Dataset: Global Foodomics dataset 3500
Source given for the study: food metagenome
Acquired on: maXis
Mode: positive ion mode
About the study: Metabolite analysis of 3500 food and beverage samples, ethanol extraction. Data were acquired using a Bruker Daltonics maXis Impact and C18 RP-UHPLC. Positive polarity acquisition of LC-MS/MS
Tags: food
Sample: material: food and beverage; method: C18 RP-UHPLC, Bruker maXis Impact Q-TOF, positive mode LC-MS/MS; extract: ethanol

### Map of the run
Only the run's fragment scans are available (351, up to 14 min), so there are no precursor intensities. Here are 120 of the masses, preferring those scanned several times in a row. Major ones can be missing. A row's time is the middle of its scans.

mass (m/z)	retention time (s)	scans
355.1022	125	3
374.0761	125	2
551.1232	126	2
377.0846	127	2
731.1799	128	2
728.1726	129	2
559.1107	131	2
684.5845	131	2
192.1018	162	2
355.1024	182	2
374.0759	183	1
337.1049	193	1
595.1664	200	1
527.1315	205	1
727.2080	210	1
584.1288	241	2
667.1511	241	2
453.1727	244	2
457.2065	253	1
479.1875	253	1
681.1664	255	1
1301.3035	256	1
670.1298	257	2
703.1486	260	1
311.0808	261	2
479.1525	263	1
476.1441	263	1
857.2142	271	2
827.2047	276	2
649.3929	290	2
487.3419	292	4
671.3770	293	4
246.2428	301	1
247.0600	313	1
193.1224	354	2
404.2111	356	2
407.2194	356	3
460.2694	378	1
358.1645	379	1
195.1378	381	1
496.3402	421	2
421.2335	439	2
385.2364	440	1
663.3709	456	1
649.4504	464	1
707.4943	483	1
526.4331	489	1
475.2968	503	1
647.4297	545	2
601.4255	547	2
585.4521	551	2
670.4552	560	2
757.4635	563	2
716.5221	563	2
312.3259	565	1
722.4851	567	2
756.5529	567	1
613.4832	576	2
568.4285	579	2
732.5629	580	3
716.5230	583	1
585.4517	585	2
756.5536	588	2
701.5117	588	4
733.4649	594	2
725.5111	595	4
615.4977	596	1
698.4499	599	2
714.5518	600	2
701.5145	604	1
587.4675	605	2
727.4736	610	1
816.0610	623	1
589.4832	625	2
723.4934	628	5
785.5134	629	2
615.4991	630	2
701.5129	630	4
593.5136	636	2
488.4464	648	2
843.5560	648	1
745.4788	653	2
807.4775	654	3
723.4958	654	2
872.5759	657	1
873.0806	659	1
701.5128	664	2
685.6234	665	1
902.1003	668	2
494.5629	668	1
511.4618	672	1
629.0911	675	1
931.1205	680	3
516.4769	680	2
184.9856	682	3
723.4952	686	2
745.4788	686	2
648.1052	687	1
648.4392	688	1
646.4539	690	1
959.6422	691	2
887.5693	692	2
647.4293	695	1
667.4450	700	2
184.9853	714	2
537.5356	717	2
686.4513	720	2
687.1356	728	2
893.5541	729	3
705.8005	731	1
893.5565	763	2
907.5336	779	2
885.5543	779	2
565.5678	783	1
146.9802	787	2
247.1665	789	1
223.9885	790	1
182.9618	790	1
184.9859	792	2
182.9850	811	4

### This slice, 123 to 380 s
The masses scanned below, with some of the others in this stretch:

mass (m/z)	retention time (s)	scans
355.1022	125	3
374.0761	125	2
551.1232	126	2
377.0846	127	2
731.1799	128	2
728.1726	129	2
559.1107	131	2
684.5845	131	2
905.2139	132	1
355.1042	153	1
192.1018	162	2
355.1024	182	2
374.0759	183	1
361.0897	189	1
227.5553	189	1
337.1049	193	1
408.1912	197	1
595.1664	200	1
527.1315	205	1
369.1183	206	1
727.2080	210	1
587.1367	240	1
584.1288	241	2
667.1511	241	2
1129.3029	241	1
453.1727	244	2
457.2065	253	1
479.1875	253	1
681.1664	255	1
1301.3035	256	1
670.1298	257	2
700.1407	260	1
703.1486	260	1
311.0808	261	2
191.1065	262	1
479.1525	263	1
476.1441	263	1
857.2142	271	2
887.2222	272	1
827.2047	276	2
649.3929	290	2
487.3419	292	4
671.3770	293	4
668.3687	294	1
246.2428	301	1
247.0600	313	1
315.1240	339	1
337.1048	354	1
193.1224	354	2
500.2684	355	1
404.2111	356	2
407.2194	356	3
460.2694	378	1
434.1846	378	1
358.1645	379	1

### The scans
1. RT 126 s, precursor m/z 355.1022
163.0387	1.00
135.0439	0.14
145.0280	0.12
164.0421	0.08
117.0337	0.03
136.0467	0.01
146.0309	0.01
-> Neutral formula C16H18O9 ([M+H]+); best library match Chlorogenic Acid, SMILES O=C(C=Cc1ccc(O)c(O)c1)OC1CC(O)(C(=O)O)CC(O)C1O. Ambiguous: Cryptochlorogenic acid (O=C(C=Cc1ccc(O)c(O)c1)OC1C(O)CC(O)(C(=O)O)CC1O) fits too. Class: Organic oxygen compounds / Organooxygen compounds.
Assigned peaks:
- 163.0387: C9H7O3+ (loss of C7H12O6)
- 145.0280: C9H5O2+
- 135.0439: C8H7O2+
- 117.0337: C8H5O+

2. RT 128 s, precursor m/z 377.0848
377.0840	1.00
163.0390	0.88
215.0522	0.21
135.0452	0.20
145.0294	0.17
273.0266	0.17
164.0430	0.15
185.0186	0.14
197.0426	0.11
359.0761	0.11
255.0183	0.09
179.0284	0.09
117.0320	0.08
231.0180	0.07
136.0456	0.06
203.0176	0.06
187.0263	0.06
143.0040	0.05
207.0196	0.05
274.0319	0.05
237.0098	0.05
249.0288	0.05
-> Elutes with scan 1, and the two masses fit one molecule, C16H18O9, as [M+H]+ there and [M+Na]+ here. Tentatively Chlorogenic Acid, O=C(C=Cc1ccc(O)c(O)c1)OC1CC(O)(C(=O)O)CC(O)C1O (C16H18O9, [M+Na]+). (p = 0.70). Likely class: Organooxygen compounds. A better scan would help confirm this.
Possible structures for C16H18O9 [M+Na]+ (probability):
- 0.70 Chlorogenic Acid, O=C(C=Cc1ccc(O)c(O)c1)OC1CC(O)(C(=O)O)CC(O)C1O
- 0.05 Cryptochlorogenic acid, O=C(C=Cc1ccc(O)c(O)c1)OC1C(O)CC(O)(C(=O)O)CC1O
- 0.03 1-Caffeoylquinic acid, O=C(C=Cc1ccc(O)c(O)c1)OC1(C(=O)O)CC(O)C(O)C(O)C1
- 0.22 none of these
Assigned peaks:
- 377.0840: precursor
- 215.0522: C7H12NaO6+ (loss of C9H6O3)
- 197.0426: C7H10NaO5+ (loss of C9H8O4)
- 163.0390: C9H7O3+
- 145.0294: C9H5O2+
- 135.0452: C8H7O2+
- 117.0320: C6H6NaO+

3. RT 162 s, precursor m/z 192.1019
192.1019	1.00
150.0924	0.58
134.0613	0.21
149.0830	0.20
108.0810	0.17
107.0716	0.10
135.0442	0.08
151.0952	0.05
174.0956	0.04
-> Ion formula C11H14NO2+; adduct and structure open. A better scan would help confirm this. (p = 0.98).
Assigned peaks:
- 192.1019: precursor
- 150.0924: C9H12NO+ (loss of C2H2O)
- 149.0830: C9H11NO+•
- 135.0442: C8H7O2+ (loss of C3H7N)
- 108.0810: C7H10N+ (loss of C4H4O2)

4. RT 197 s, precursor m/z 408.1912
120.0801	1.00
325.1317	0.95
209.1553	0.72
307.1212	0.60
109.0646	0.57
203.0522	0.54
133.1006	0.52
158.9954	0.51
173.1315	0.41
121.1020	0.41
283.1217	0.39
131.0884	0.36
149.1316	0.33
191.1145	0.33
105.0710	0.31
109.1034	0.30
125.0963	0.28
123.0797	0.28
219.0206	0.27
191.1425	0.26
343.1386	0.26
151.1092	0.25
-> By mass alone: 133.1006 C10H13+, 125.0963 C8H13O+, 121.1020 C9H13+.

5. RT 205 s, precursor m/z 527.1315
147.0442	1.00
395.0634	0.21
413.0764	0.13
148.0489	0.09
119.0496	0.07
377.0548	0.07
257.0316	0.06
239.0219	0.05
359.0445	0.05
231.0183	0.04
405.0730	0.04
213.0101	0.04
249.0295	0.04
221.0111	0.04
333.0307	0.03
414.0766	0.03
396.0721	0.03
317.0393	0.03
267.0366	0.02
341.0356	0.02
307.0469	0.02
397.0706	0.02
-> Ranked ion formulas (unconfirmed): C20H28N2NaO11S+, score 0.19.

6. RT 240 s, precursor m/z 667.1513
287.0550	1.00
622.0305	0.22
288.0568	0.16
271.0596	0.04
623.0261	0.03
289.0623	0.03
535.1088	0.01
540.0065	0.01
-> [M+H]+ of C29H30O18; a weak lead is Luteolin 7-O-(2-apiosyl-6-malonyl)-glucoside, O=C(O)CC(=O)OCC1OC(Oc2cc(O)c3c(=O)cc(-c4ccc(O)c(O)c4)oc3c2)C(OC2OCC(O)(CO)C2O)C(O)C1O or something close to it. (p = 0.51). Likely class: Flavonoids.
Possible structures (probability):
- 0.32 Luteolin 7-O-(2-apiosyl-6-malonyl)-glucoside, O=C(O)CC(=O)OCC1OC(Oc2cc(O)c3c(=O)cc(-c4ccc(O)c(O)c4)oc3c2)C(OC2OCC(O)(CO)C2O)C(O)C1O as [M+H]+
- 0.08 Cyanidin 3-(6''-malonylsambubioside), O=C(O)CC(=O)OCC1OC(Oc2cc3c(O)cc(O)cc3[o+]c2-c2ccc(O)c(O)c2)C(OC2OCC(O)C(O)C2O)C(O)C1O as [M]+
- 0.60 none of these
Assigned peaks:
- 287.0550: C15H11O6+
- 271.0596: C15H11O5+

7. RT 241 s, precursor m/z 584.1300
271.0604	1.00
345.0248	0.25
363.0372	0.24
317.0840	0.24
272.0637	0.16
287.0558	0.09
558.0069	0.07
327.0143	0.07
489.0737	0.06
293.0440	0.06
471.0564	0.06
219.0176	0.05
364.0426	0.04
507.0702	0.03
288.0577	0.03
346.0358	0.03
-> Ranked ion formulas (unconfirmed): C26H28NNaO11P+, score 0.10.

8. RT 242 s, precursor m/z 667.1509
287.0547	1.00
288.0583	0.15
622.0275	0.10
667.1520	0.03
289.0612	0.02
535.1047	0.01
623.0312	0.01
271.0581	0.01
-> [M+H]+ of C29H30O18; a weak lead is Luteolin 7-O-(2-apiosyl-6-malonyl)-glucoside, O=C(O)CC(=O)OCC1OC(Oc2cc(O)c3c(=O)cc(-c4ccc(O)c(O)c4)oc3c2)C(OC2OCC(O)(CO)C2O)C(O)C1O or something close to it. (p = 0.51). Likely class: Flavonoids.
Possible structures (probability):
- 0.32 Luteolin 7-O-(2-apiosyl-6-malonyl)-glucoside, O=C(O)CC(=O)OCC1OC(Oc2cc(O)c3c(=O)cc(-c4ccc(O)c(O)c4)oc3c2)C(OC2OCC(O)(CO)C2O)C(O)C1O as [M+H]+
- 0.08 Cyanidin 3-(6''-malonylsambubioside), O=C(O)CC(=O)OCC1OC(Oc2cc3c(O)cc(O)cc3[o+]c2-c2ccc(O)c(O)c2)C(OC2OCC(O)C(O)C2O)C(O)C1O as [M]+
- 0.60 none of these
Assigned peaks:
- 667.1520: precursor
- 287.0547: C15H11O6+

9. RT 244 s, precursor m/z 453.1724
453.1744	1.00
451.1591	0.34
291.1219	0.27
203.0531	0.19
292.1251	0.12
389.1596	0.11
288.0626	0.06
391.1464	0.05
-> Likely formula C20H30O10 ([M+Na]+, ion C20H30NaO10+).

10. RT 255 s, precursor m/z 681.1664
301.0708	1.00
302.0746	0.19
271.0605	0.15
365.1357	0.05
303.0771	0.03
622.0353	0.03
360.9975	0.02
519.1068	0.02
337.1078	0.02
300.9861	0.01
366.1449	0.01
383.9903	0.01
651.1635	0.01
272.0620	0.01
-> [M+H]+ of C30H32O18; a weak lead is Chrysoeriol 7-O-(6''-malonyl-apiosyl-glucoside), COc1cc(-c2cc(=O)c3c(O)cc(OC4OC(COC(=O)CC(=O)O)C(O)C(O)C4OC4OCC(O)(CO)C4O)cc3o2)ccc1O or something close to it. (p = 0.51). Likely class: Flavonoids.
Assigned peaks:
- 301.0708: C16H13O6+
- 271.0605: C15H11O5+

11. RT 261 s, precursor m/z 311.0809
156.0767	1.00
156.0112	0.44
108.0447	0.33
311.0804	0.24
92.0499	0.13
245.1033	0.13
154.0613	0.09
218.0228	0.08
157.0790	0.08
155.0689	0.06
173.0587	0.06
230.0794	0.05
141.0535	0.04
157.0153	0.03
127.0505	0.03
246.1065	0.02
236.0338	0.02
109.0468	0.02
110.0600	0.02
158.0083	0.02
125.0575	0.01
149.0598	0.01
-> [M+H]+ of C12H14N4O4S, probably Sulfadimethoxine, COc1cc(NS(=O)(=O)c2ccc(N)cc2)nc(OC)n1. (p = 0.79). Likely class: Benzene and substituted derivatives.
Possible structures for C12H14N4O4S [M+H]+ (probability):
- 0.79 Sulfadimethoxine, COc1cc(NS(=O)(=O)c2ccc(N)cc2)nc(OC)n1
- 0.09 sulphamoprine, COc1cc(OC)nc(NS(=O)(=O)c2ccc(N)cc2)n1
- 0.05 Sulfadoxine, COc1ncnc(NS(=O)(=O)c2ccc(N)cc2)c1OC
- 0.07 none of these
Assigned peaks:
- 311.0804: precursor
- 245.1033: C12H13N4O2+ (loss of H2O2S)
- 218.0228: C6H8N3O4S+ (*S(=O)(=O)Nc1cc(OC)nc(OC)n1)
- 156.0767: C6H10N3O2+ (*Nc1cc(OC)nc(OC)n1)
- 156.0112: C6H6NO2S+ (*S(=O)(=O)c1ccc(N)cc1)
- 154.0613: C6H8N3O2+ (*Nc1cc(OC)nc(OC)n1)
- 108.0447: C6H6NO+
- 92.0499: C6H6N+ (*c1ccc(N)cc1)

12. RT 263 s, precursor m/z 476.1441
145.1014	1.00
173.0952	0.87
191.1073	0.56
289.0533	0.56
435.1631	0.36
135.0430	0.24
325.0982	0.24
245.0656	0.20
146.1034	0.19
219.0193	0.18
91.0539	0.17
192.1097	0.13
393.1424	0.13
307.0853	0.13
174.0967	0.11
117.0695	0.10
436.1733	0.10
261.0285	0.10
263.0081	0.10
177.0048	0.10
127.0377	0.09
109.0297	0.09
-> By mass alone: 145.1014 C11H13+, 117.0695 C9H9+, 91.0539 C7H7+. Possible markers: 91.0539 (benzyl or tropylium).

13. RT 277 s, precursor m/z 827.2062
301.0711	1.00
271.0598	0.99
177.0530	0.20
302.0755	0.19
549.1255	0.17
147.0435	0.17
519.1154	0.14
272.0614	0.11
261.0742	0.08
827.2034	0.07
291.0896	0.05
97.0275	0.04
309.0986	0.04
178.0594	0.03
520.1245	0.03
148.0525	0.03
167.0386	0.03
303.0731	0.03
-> Ion formula C39H39O20+; adduct and structure open. A better scan would help confirm this. (p = 0.90).
Assigned peaks:
- 827.2034: precursor
- 549.1255: C25H25O14+
- 519.1154: C24H23O13+
- 301.0711: C16H13O6+
- 271.0598: C15H11O5+
- 147.0435: C9H7O2+
- 97.0275: C5H5O2+

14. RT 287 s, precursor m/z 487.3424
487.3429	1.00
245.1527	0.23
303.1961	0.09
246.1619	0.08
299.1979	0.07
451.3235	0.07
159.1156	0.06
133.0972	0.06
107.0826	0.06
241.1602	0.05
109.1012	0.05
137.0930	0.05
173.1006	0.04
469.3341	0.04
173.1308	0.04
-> Ion formula C30H47O5+; adduct and structure open.

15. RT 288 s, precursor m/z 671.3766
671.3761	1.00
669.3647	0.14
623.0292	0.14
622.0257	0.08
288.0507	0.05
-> Best ion formula, uncertain: C36H56NaO10+.

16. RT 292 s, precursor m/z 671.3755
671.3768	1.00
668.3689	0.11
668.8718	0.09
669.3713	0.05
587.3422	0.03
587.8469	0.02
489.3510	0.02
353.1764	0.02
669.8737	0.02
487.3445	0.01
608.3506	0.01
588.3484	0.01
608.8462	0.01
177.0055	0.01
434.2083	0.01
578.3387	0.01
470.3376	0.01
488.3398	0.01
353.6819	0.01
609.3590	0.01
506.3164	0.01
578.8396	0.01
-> Best ion formula, uncertain: C36H56NaO10+. A better scan would help confirm this.

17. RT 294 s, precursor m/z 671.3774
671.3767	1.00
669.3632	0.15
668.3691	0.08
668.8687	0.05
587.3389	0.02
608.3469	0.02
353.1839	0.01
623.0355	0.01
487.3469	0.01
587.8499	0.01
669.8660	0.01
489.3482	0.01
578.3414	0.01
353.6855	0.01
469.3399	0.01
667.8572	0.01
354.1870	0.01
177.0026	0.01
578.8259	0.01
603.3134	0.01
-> Ion formula C36H56NaO10+; adduct and structure open. A better scan would help confirm this.

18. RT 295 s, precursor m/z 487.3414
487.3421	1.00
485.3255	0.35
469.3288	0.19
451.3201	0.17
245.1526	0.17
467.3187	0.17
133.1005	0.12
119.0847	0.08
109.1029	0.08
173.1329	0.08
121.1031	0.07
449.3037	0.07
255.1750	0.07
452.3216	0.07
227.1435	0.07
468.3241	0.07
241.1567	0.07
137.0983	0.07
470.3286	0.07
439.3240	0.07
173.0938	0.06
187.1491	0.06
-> Ion formula C30H47O5+; adduct and structure open. A better scan would help confirm this.

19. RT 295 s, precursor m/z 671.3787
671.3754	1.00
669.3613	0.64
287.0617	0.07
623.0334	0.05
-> Best ion formula, uncertain: C36H56NaO10+. A better scan would help confirm this.

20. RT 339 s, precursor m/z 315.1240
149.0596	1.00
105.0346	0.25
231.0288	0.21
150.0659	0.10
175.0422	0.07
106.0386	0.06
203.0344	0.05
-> [M+H]+ of C18H18O5; probably Diethylene glycol dibenzoate, O=C(OCCOCCOC(=O)c1ccccc1)c1ccccc1 or a near isomer. (p = 0.87).
Possible structures for C18H18O5 [M+H]+ (probability):
- 0.41 Diethylene glycol dibenzoate, O=C(OCCOCCOC(=O)c1ccccc1)c1ccccc1
- 0.59 none of these
Assigned peaks:
- 231.0288: C12H7O5+ (loss of C6H12)
- 203.0344: C11H7O4+ (loss of C7H12O)
- 149.0596: C9H9O2+ (loss of C9H10O3)

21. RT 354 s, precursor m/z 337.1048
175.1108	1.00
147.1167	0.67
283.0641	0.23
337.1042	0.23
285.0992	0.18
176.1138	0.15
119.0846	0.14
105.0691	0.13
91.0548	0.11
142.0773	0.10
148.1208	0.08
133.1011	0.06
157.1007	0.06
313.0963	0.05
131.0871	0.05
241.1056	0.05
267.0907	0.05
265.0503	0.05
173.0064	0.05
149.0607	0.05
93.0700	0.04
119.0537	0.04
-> Best ion formula, uncertain: C18H18NaO5+. This ion alone may not settle the call.

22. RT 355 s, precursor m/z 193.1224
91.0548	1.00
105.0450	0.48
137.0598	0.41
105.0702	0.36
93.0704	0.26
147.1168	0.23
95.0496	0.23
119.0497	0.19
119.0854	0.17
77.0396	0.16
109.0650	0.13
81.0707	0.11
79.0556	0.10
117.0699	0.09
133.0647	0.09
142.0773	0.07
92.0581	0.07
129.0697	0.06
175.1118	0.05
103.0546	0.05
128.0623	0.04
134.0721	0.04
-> Tentatively Senkyunolide A, CCCCC1OC(=O)C2=C1CCC=C2 (C12H16O2, [M+H]+). (p = 0.57).
Possible structures for C12H16O2 [M+H]+ (probability):
- 0.57 Senkyunolide A, CCCCC1OC(=O)C2=C1CCC=C2
- 0.05 3-butan-2-yl-4,5-dihydro-3H-2-benzofuran-1-one, CCC(C)C1OC(=O)C2=C1CCC=C2
- 0.38 none of these
Assigned peaks:
- 175.1118: C12H15O+ (loss of H2O)
- 147.1168: C11H15+ (loss of CH2O2)
- 137.0598: C8H9O2+ (loss of C4H8)
- 133.0647: C9H9O+ (loss of C3H8O)
- 129.0697: C10H9+
- 119.0854: C9H11+ (loss of C3H6O2)
- 119.0497: C8H7O+ (loss of C4H10O)
- 117.0699: C9H9+ (loss of C3H8O2)
- 109.0650: C7H9O+ (loss of C5H8O)
- 105.0702: C8H9+ (loss of C4H8O2)
- 103.0546: C8H7+ (loss of C4H10O2)
- 95.0496: C6H7O+ (loss of C6H10O)
- 93.0704: C7H9+ (loss of C5H8O2)
- 91.0548: C7H7+ (loss of C5H10O2)
- 81.0707: C6H9+ (loss of C6H8O2)
- 77.0396: C6H5+ (loss of C6H12O2)

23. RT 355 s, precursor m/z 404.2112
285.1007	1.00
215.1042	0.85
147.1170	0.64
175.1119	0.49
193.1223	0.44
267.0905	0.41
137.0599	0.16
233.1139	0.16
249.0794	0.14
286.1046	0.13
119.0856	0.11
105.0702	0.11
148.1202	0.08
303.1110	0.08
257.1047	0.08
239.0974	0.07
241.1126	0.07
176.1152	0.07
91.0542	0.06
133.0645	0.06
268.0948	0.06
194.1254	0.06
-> By mass alone: 147.1170 C11H15+, 119.0856 C9H11+, 105.0702 C8H9+, 91.0542 C7H7+.

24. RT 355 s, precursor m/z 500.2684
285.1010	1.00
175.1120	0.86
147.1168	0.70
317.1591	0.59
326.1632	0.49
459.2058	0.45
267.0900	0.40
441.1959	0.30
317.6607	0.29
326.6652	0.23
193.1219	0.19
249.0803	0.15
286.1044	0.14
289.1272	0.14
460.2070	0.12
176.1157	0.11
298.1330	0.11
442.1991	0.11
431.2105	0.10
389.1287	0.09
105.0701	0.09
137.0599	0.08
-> Ranked ion formulas (unconfirmed): C25H42NO7S+, score 0.69. If C25H42NO7S+: assigned ions: 441.1959 C22H33O7S+, 431.2105 C21H35O7S+, 326.1632 C13H28NO6S+, 317.1591 C15H25O7+, 298.1330 C11H24NO6S+, 289.1272 C13H21O7+, 285.1010 C10H21O7S+, 267.0900 C10H19O6S+, 249.0803 C10H17O5S+, 193.1219 C12H17O2+, 175.1120 C12H15O+, 147.1168 C11H15+, 137.0599 C8H9O2+, 105.0701 C8H9+. Precursor loses C3H9N to 441.1959.

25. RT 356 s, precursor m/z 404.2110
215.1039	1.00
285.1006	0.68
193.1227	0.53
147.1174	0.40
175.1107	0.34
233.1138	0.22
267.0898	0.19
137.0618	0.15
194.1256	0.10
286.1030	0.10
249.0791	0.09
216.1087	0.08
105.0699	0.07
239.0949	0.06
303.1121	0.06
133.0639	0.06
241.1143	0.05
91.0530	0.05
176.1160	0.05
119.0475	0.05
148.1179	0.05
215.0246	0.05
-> By mass alone: 147.1174 C11H15+, 105.0699 C8H9+.

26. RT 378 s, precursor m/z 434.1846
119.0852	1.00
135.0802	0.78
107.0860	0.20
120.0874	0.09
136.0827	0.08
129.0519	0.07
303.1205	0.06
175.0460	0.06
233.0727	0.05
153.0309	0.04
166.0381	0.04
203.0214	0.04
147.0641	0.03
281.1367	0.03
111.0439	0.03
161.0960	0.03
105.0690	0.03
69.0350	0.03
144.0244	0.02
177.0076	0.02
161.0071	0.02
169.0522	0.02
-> By mass alone: 119.0852 C9H11+, 107.0860 C8H11+.

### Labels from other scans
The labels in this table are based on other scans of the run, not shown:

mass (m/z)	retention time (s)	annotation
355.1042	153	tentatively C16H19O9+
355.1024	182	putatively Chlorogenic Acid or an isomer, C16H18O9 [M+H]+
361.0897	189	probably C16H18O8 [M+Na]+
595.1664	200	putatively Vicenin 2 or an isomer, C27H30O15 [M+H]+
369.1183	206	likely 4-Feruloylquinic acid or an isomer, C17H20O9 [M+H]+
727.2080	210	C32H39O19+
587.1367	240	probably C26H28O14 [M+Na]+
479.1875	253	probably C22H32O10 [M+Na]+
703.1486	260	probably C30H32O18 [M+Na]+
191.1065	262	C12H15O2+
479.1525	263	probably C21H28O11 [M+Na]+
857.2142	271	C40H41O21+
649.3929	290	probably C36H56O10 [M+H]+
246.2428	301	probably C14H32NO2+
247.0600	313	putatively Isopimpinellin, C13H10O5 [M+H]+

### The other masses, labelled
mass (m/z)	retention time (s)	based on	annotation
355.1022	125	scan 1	putatively Chlorogenic Acid or an isomer, C16H18O9 [M+H]+
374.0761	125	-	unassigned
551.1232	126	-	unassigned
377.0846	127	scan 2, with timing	probably [M+Na]+ of the molecule that gives 355.1022 (putatively Chlorogenic Acid or an isomer)
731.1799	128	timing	probably [2M+Na]+ of the molecule that gives 355.1022 (putatively Chlorogenic Acid or an isomer)
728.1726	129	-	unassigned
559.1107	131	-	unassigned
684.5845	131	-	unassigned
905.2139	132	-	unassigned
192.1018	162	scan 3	probably C11H14NO2+
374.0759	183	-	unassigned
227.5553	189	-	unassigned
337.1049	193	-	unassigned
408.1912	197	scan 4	unassigned
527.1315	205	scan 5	unassigned
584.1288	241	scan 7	unassigned
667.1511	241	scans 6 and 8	tentatively Luteolin 7-O-(2-apiosyl-6-malonyl)-glucoside or an isomer, C29H30O18 [M+H]+
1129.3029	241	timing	probably [2M+H]+ of the molecule that gives 587.1367 (C26H28O14)
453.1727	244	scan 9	probably C20H30O10 [M+Na]+
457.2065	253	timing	probably [M+H]+ of the molecule that gives 479.1875 (C22H32O10)
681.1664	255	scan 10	tentatively Chrysoeriol 7-O-(6''-malonyl-apiosyl-glucoside) or an isomer, C30H32O18 [M+H]+
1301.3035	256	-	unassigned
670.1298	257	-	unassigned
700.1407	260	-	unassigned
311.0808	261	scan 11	likely Sulfadimethoxine, C12H14N4O4S [M+H]+, often an added standard
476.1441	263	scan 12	unassigned
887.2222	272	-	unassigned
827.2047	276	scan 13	probably C39H39O20+
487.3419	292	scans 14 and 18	probably C30H47O5+
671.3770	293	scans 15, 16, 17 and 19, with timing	probably [M+Na]+ of the molecule that gives 649.3929 (C36H56O10)
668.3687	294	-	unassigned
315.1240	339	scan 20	likely Diethylene glycol dibenzoate or an isomer, C18H18O5 [M+H]+, usually a lab contaminant
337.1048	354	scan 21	tentatively C18H18NaO5+
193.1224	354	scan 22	tentatively Senkyunolide A, C12H16O2 [M+H]+
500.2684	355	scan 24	unassigned
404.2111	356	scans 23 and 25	unassigned
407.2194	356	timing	probably [2M+Na]+ of the molecule that gives 193.1224 (tentatively Senkyunolide A)
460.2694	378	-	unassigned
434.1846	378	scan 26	unassigned
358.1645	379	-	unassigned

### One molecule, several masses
- At 125 s, 3 masses probably come from one molecule, putatively Chlorogenic Acid or an isomer (C16H18O9): 355.1022 [M+H]+, 377.0846 [M+Na]+ and 731.1799 [2M+Na]+.
- At 240 s, 2 masses probably come from one molecule, C26H28O14: 587.1367 [M+Na]+ and 1129.3029 [2M+H]+.
- At 253 s, 2 masses probably come from one molecule, C22H32O10: 479.1875 [M+Na]+ and 457.2065 [M+H]+.
- At 290 s, 2 masses probably come from one molecule, C36H56O10: 649.3929 [M+H]+ and 671.3770 [M+Na]+.
- At 354 s, 2 masses probably come from one molecule, tentatively Senkyunolide A (C12H16O2): 193.1224 [M+H]+ and 407.2194 [2M+Na]+.